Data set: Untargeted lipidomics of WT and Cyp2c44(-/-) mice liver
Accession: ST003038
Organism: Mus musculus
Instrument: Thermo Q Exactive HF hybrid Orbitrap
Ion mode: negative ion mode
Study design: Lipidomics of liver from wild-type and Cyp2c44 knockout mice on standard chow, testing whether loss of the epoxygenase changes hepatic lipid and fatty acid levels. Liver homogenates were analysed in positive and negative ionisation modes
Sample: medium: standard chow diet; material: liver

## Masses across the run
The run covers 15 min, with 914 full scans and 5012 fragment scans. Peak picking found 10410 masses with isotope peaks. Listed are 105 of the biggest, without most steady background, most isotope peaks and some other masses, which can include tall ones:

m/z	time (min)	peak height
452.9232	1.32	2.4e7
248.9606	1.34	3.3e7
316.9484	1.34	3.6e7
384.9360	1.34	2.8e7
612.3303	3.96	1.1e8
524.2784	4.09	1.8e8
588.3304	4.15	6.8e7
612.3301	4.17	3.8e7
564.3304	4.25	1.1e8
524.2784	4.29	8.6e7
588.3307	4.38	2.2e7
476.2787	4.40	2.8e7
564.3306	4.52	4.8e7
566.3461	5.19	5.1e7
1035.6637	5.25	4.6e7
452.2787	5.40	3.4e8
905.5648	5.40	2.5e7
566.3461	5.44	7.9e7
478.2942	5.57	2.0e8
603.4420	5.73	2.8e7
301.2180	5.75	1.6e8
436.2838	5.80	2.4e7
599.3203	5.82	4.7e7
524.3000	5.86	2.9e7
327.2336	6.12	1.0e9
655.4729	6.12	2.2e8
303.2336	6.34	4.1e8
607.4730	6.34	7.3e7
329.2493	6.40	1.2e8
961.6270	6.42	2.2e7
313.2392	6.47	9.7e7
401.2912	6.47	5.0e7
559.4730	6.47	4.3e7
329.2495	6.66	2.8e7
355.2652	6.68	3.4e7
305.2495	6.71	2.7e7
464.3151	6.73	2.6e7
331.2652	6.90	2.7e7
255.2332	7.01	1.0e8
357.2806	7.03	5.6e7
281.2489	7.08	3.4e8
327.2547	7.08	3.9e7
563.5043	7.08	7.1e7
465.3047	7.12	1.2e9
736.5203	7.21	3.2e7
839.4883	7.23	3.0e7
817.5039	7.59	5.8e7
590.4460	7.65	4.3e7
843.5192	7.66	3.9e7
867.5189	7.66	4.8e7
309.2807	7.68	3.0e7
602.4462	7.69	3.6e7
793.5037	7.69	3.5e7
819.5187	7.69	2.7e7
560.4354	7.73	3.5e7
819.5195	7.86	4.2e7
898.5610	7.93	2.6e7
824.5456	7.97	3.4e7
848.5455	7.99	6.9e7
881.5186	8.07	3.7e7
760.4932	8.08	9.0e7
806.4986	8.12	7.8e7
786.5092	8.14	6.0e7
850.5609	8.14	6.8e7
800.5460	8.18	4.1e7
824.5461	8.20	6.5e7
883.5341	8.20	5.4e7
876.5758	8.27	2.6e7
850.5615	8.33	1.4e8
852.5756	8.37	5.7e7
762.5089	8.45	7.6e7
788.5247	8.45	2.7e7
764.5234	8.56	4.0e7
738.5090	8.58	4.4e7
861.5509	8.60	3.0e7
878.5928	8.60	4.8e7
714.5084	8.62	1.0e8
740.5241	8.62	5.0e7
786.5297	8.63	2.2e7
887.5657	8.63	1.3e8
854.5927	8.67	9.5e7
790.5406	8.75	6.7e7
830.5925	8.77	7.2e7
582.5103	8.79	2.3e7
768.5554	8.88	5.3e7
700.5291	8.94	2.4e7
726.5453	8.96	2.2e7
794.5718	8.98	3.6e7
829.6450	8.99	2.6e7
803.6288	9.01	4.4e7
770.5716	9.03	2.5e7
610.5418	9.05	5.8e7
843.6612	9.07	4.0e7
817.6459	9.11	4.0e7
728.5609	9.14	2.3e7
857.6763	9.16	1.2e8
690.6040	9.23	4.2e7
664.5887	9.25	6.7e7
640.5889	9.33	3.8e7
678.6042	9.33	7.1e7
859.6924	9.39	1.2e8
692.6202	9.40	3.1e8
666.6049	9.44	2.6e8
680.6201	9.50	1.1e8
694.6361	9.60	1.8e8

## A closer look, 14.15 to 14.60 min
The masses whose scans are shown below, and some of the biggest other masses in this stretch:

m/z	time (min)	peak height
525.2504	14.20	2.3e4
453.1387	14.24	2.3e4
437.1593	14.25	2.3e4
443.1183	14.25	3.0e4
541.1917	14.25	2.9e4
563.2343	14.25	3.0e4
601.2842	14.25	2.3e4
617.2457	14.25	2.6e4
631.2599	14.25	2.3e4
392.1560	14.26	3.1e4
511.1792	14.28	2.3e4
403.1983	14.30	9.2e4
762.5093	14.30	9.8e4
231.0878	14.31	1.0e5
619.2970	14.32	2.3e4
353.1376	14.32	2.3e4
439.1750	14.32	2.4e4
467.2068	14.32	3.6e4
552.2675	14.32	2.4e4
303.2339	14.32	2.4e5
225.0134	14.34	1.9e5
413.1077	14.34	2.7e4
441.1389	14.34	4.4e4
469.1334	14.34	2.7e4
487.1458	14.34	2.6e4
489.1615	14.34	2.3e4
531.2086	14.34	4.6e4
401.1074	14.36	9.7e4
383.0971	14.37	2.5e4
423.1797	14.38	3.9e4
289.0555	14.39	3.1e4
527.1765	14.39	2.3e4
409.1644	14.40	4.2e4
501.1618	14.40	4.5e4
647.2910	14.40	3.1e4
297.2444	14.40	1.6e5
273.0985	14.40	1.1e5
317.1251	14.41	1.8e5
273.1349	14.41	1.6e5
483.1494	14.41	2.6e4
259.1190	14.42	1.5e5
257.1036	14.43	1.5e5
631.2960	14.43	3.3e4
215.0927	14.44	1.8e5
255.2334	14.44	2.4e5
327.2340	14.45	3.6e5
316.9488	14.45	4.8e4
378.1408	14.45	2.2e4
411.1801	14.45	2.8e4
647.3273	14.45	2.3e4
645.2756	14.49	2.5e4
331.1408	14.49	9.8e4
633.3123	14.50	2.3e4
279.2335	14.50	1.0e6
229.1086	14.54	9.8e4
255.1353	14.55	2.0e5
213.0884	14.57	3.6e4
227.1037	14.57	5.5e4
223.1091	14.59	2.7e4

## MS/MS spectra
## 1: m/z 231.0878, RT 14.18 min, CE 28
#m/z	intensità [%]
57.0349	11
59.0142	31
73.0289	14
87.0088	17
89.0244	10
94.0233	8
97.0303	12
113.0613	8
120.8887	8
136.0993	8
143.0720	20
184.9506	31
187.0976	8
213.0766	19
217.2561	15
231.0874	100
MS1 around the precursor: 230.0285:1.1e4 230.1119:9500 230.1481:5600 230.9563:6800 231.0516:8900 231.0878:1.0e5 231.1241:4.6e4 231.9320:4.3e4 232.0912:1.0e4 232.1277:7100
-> Composition C10H15O6-; not identified further. Estimated probability 0.99.
Peaks:
- 57.0349 C3H5O-
- 59.0142 C2H3O2-
- 73.0289 C3H5O2-
- 87.0088 C3H3O3-
- 89.0244 C3H5O3-
- 97.0303 C5H5O2-
- 113.0613 C6H9O2-
- 143.0720 C7H11O3-
- 187.0976 C9H15O4-
- 213.0766 C10H13O5-
- 231.0874 C10H15O6- (precursor)

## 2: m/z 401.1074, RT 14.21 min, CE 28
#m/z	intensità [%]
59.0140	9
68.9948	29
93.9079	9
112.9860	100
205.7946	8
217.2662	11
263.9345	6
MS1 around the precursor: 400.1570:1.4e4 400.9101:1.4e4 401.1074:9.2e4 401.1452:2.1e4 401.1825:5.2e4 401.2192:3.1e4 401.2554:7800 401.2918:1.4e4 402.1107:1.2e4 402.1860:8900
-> Composition C15H20F3O9-; not identified further. Another ion of the same compound would help confirm this. Estimated probability 0.91.
Peaks:
- 59.0140 C2H3O2-
- 112.9860 C2F3O2-

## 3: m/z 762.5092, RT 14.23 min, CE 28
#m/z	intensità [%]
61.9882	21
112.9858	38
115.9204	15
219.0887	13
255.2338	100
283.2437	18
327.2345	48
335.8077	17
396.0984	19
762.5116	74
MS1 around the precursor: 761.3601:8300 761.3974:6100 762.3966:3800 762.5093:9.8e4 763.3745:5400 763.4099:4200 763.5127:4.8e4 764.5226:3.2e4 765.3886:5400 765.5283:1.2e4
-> Composition C43H73NO8P-; not identified further. Estimated probability 0.99. Likely class: Glycerophospholipids.
Peaks:
- 255.2338 C16H31O2-
- 283.2437 C21H31-
- 327.2345 C22H31O2-
- 396.0984 C18H21O8P-•
- 762.5116 C43H73NO8P- (precursor)

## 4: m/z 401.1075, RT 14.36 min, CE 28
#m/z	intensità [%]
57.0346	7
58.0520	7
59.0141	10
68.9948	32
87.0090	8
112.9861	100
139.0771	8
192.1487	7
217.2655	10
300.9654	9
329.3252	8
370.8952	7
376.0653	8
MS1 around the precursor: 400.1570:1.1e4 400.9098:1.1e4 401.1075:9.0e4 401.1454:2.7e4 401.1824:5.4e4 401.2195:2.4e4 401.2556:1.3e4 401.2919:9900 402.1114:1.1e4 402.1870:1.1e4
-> Composition C15H20F3O9-; not identified further. Another ion of the same compound would help confirm this. Estimated probability 0.92.
Peaks:
- 57.0346 C3H5O-
- 59.0141 C2H3O2-
- 87.0090 C3H3O3-
- 112.9861 C2F3O2-

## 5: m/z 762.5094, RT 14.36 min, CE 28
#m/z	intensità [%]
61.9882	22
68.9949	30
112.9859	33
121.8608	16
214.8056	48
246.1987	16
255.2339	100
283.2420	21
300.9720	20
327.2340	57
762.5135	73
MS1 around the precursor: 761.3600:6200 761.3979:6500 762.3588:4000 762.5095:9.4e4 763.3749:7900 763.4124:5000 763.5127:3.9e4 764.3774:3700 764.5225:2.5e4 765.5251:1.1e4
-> Composition C43H73NO8P-; not identified further. Estimated probability 0.99. Likely class: Glycerophospholipids.
Peaks:
- 255.2339 C16H31O2-
- 327.2340 C22H31O2-
- 762.5135 C43H73NO8P- (precursor)

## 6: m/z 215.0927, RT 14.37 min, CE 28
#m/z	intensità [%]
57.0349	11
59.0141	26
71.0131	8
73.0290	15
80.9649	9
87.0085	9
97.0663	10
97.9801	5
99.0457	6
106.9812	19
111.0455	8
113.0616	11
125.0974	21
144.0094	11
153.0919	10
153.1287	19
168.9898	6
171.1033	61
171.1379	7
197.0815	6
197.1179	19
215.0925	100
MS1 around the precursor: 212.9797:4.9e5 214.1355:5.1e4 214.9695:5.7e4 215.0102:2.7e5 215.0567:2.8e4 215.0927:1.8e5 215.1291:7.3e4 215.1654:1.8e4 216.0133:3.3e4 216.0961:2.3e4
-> Composition C10H15O5-; not identified further. Estimated probability 1.00.
Peaks:
- 57.0349 C3H5O-
- 59.0141 C2H3O2-
- 71.0131 C3H3O2-
- 73.0290 C3H5O2-
- 87.0085 C3H3O3-
- 97.0663 C6H9O-
- 99.0457 C5H7O2-
- 111.0455 C6H7O2-
- 113.0616 C6H9O2-
- 125.0974 C8H13O-
- 153.0919 C9H13O2-
- 171.1033 C9H15O3-
- 197.0815 C10H13O4-
- 215.0925 C10H15O5- (precursor)

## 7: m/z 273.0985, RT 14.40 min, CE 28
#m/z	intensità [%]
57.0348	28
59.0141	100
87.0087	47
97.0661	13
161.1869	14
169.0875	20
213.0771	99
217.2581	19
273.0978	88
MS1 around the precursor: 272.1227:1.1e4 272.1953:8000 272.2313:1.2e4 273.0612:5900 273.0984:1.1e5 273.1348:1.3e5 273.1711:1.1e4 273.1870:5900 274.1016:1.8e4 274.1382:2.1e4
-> Composition C12H17O7-; not identified further. Estimated probability 0.99.
Peaks:
- 57.0348 C3H5O-
- 59.0141 C2H3O2-
- 87.0087 C3H3O3-
- 97.0661 C6H9O-
- 169.0875 C9H13O3-
- 213.0771 C10H13O5-
- 273.0978 C12H17O7- (precursor)

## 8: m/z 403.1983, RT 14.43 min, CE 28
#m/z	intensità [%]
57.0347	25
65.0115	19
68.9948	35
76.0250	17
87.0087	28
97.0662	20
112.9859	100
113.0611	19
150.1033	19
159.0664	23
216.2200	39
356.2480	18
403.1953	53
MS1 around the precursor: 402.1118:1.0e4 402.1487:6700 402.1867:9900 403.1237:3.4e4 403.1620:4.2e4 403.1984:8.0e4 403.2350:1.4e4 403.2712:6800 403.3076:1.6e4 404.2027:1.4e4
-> Low-mass fragments fit 150.1033 C8H12N3-, 113.0611 C6H9O2-, 97.0662 C6H9O-, 87.0087 C3H3O3-, 57.0347 C3H5O-. The spectrum may be mixed.

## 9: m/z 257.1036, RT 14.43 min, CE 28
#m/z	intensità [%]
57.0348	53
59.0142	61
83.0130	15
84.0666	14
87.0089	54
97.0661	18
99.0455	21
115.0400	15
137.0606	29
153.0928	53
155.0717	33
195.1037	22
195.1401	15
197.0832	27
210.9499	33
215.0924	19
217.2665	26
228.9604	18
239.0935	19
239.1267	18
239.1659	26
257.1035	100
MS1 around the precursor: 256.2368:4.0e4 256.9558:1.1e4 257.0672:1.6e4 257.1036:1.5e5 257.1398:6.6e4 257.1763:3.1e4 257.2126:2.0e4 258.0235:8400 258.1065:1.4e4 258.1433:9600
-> Composition C12H17O6-; not identified further. Estimated probability 0.99.
Peaks:
- 57.0348 C3H5O-
- 59.0142 C2H3O2-
- 83.0130 C4H3O2-
- 87.0089 C3H3O3-
- 97.0661 C6H9O-
- 99.0455 C5H7O2-
- 115.0400 C5H7O3-
- 137.0606 C8H9O2-
- 153.0928 C9H13O2-
- 155.0717 C8H11O3-
- 195.1037 C11H15O3-
- 215.0924 C10H15O5-
- 239.0935 C12H15O5-
- 257.1035 C12H17O6- (precursor)

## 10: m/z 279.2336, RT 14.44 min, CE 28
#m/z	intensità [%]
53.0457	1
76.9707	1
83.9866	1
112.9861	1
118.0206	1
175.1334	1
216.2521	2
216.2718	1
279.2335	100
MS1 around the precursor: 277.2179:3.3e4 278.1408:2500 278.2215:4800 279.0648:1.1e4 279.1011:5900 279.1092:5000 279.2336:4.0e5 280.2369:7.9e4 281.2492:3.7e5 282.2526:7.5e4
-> Ion formula probably C18H31O2-.

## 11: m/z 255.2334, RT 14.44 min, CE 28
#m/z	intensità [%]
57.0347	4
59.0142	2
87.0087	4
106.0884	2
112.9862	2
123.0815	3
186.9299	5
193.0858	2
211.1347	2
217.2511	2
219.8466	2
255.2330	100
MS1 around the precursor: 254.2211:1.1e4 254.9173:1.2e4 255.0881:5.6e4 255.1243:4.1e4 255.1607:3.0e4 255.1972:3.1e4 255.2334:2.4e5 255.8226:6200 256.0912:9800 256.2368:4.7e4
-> Ion formula probably C16H31O2-.

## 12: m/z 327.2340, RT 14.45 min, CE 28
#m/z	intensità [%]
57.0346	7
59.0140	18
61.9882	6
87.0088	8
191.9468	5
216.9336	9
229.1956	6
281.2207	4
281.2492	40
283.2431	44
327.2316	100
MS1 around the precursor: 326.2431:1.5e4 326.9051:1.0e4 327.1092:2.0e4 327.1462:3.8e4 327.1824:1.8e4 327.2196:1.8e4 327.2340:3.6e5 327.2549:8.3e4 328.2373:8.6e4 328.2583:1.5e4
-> Composition C22H31O2-; not identified further. Estimated probability 0.99. Likely class: Fatty Acyls.
Peaks:
- 57.0346 C3H5O-
- 59.0140 C2H3O2-
- 229.1956 C17H25-
- 283.2431 C21H31-
- 327.2316 C22H31O2- (precursor)

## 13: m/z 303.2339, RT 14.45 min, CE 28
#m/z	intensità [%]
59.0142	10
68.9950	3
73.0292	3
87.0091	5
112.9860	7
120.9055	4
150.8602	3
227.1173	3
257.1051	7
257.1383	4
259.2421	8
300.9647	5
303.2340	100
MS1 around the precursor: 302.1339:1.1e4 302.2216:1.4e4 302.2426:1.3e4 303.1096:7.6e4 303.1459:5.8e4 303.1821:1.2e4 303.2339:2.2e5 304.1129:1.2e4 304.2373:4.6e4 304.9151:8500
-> Composition C20H31O2-; not identified further. This scan alone may not settle the call.

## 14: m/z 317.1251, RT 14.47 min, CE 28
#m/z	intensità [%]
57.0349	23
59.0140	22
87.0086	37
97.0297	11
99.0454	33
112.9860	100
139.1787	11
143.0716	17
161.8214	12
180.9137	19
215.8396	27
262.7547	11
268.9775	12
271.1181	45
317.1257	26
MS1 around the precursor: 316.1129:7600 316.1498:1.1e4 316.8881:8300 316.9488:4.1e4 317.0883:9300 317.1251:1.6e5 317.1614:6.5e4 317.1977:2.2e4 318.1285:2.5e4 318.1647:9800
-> Composition C14H21O8-; not identified further. This scan alone may not settle the call. The spectrum may be mixed.

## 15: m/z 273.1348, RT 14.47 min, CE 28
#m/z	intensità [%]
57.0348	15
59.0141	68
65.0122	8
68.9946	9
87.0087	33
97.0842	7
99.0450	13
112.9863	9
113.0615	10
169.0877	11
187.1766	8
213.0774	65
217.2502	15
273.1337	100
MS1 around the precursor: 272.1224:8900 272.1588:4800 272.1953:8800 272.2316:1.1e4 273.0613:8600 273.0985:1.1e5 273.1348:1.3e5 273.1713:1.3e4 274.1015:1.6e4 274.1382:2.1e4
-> Composition C13H21O6-; not identified further. Estimated probability 1.00.
Peaks:
- 57.0348 C3H5O-
- 59.0141 C2H3O2-
- 87.0087 C3H3O3-
- 99.0450 C5H7O2-
- 113.0615 C6H9O2-
- 169.0877 C9H13O3-
- 213.0774 C10H13O5-
- 273.1337 C13H21O6- (precursor)

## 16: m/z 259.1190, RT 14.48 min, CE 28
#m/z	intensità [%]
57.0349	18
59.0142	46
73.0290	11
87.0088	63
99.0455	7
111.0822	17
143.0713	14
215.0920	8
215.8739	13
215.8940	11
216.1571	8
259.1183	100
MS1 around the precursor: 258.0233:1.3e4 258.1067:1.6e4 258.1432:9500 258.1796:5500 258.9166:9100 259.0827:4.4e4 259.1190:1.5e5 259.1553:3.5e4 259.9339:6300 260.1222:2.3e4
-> Composition C12H19O6-; not identified further. Estimated probability 1.00.
Peaks:
- 57.0349 C3H5O-
- 59.0142 C2H3O2-
- 73.0290 C3H5O2-
- 87.0088 C3H3O3-
- 99.0455 C5H7O2-
- 111.0822 C7H11O-
- 143.0713 C7H11O3-
- 215.0920 C10H15O5-
- 259.1183 C12H19O6- (precursor)

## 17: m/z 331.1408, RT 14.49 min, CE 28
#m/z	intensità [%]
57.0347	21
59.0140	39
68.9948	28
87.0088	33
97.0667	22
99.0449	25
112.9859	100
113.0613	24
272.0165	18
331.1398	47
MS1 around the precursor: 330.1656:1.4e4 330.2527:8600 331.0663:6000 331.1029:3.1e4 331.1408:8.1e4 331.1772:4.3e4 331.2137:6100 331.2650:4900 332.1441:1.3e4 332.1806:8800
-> Ion formula probably C15H23O8-. This scan alone may not settle the call. Estimated probability 0.82. The spectrum may be mixed.
Peaks:
- 57.0347 C3H5O-
- 59.0140 C2H3O2-
- 87.0088 C3H3O3-
- 97.0667 C6H9O-
- 99.0449 C5H7O2-
- 113.0613 C6H9O2-
- 331.1398 C15H23O8- (precursor)

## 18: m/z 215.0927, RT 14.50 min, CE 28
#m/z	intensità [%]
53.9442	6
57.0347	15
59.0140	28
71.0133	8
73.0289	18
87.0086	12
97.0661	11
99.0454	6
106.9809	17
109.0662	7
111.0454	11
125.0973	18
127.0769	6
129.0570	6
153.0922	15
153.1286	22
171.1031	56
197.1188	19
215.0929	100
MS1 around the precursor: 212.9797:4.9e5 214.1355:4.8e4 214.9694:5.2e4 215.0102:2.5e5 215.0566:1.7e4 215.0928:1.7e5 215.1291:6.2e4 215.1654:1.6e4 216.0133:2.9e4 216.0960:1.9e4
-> Composition C10H15O5-; not identified further. Estimated probability 1.00.
Peaks:
- 57.0347 C3H5O-
- 59.0140 C2H3O2-
- 71.0133 C3H3O2-
- 73.0289 C3H5O2-
- 87.0086 C3H3O3-
- 97.0661 C6H9O-
- 99.0454 C5H7O2-
- 109.0662 C7H9O-
- 111.0454 C6H7O2-
- 125.0973 C8H13O-
- 127.0769 C7H11O2-
- 153.0922 C9H13O2-
- 171.1031 C9H15O3-
- 215.0929 C10H15O5- (precursor)

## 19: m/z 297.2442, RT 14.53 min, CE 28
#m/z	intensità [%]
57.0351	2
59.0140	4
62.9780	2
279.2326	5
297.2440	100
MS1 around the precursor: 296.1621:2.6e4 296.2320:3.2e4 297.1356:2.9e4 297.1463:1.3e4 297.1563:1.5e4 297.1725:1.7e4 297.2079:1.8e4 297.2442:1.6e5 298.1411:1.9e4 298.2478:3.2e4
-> Composition C18H33O3-; not identified further. Estimated probability 0.99.
Peaks:
- 57.0351 C3H5O-
- 59.0140 C2H3O2-
- 279.2326 C18H31O2-
- 297.2440 C18H33O3- (precursor)

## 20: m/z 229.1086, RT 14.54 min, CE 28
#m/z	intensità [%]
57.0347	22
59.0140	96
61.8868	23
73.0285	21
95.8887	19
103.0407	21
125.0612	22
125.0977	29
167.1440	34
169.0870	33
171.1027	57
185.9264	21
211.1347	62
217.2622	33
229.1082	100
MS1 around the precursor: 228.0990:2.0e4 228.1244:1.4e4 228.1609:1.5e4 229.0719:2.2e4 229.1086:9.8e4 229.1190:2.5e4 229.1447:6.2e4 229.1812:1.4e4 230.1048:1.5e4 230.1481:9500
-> Composition C11H17O5-; not identified further. Estimated probability 0.98.
Peaks:
- 57.0347 C3H5O-
- 59.0140 C2H3O2-
- 103.0407 C4H7O3-
- 125.0612 C7H9O2-
- 125.0977 C8H13O-
- 169.0870 C9H13O3-
- 171.1027 C9H15O3-
- 229.1082 C11H17O5- (precursor)

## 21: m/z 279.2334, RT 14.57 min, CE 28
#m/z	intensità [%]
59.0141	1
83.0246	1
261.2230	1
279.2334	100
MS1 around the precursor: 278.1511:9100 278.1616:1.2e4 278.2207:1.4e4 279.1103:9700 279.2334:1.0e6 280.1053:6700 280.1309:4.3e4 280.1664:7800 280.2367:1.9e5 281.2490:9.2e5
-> Likely formula C18H32O2 ([M-H]-, ion C18H31O2-). Estimated probability 0.89.
Peaks:
- 59.0141 C2H3O2-
- 261.2230 C18H29O-
- 279.2334 C18H31O2- (precursor)

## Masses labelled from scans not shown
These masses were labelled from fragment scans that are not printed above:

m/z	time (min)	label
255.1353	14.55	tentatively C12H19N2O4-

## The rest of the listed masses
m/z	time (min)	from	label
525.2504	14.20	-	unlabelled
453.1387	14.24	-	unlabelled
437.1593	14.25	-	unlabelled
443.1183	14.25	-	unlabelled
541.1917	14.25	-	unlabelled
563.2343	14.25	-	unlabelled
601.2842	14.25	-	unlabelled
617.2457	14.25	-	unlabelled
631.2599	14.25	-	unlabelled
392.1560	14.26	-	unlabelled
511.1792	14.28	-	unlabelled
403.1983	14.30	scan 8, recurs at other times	unlabelled (perhaps background, or a peak's tail)
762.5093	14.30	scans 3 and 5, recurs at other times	C43H73NO8P- (perhaps background, or a peak's tail)
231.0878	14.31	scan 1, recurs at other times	C10H15O6- (perhaps background, or a peak's tail)
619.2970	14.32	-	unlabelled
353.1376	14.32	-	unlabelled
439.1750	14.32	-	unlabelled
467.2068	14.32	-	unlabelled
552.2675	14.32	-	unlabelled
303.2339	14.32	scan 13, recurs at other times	probably C20H31O2- (perhaps background, or a peak's tail)
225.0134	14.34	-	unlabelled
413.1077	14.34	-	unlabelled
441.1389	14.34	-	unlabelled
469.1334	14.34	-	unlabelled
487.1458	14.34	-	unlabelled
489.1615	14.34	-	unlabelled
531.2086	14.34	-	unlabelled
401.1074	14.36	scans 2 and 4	probably C15H20F3O9-
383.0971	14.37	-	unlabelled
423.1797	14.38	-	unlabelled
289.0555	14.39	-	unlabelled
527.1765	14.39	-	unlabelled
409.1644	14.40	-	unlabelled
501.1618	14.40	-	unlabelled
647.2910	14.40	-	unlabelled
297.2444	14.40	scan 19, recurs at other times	C18H33O3- (perhaps background, or a peak's tail)
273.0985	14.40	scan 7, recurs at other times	C12H17O7- (perhaps background, or a peak's tail)
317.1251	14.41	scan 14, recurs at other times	probably C14H21O8- (the spectrum may be mixed) (perhaps background, or a peak's tail)
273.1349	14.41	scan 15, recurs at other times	C13H21O6- (perhaps background, or a peak's tail)
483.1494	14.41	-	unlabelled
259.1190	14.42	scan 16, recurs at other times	C12H19O6- (perhaps background, or a peak's tail)
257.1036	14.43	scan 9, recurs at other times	C12H17O6- (perhaps background, or a peak's tail)
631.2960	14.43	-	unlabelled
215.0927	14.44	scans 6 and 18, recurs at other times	C10H15O5- (perhaps background, or a peak's tail)
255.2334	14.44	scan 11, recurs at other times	tentatively C16H31O2- (perhaps background, or a peak's tail)
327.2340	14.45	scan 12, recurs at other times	C22H31O2- (perhaps background, or a peak's tail)
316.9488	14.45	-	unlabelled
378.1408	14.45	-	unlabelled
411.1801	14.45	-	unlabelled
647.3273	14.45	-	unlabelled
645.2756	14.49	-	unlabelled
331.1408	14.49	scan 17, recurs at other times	tentatively C15H23O8- (the spectrum may be mixed) (perhaps background, or a peak's tail)
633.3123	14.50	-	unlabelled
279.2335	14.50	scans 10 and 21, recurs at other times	probably C18H32O2 [M-H]- (perhaps background, or a peak's tail)
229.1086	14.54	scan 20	C11H17O5-
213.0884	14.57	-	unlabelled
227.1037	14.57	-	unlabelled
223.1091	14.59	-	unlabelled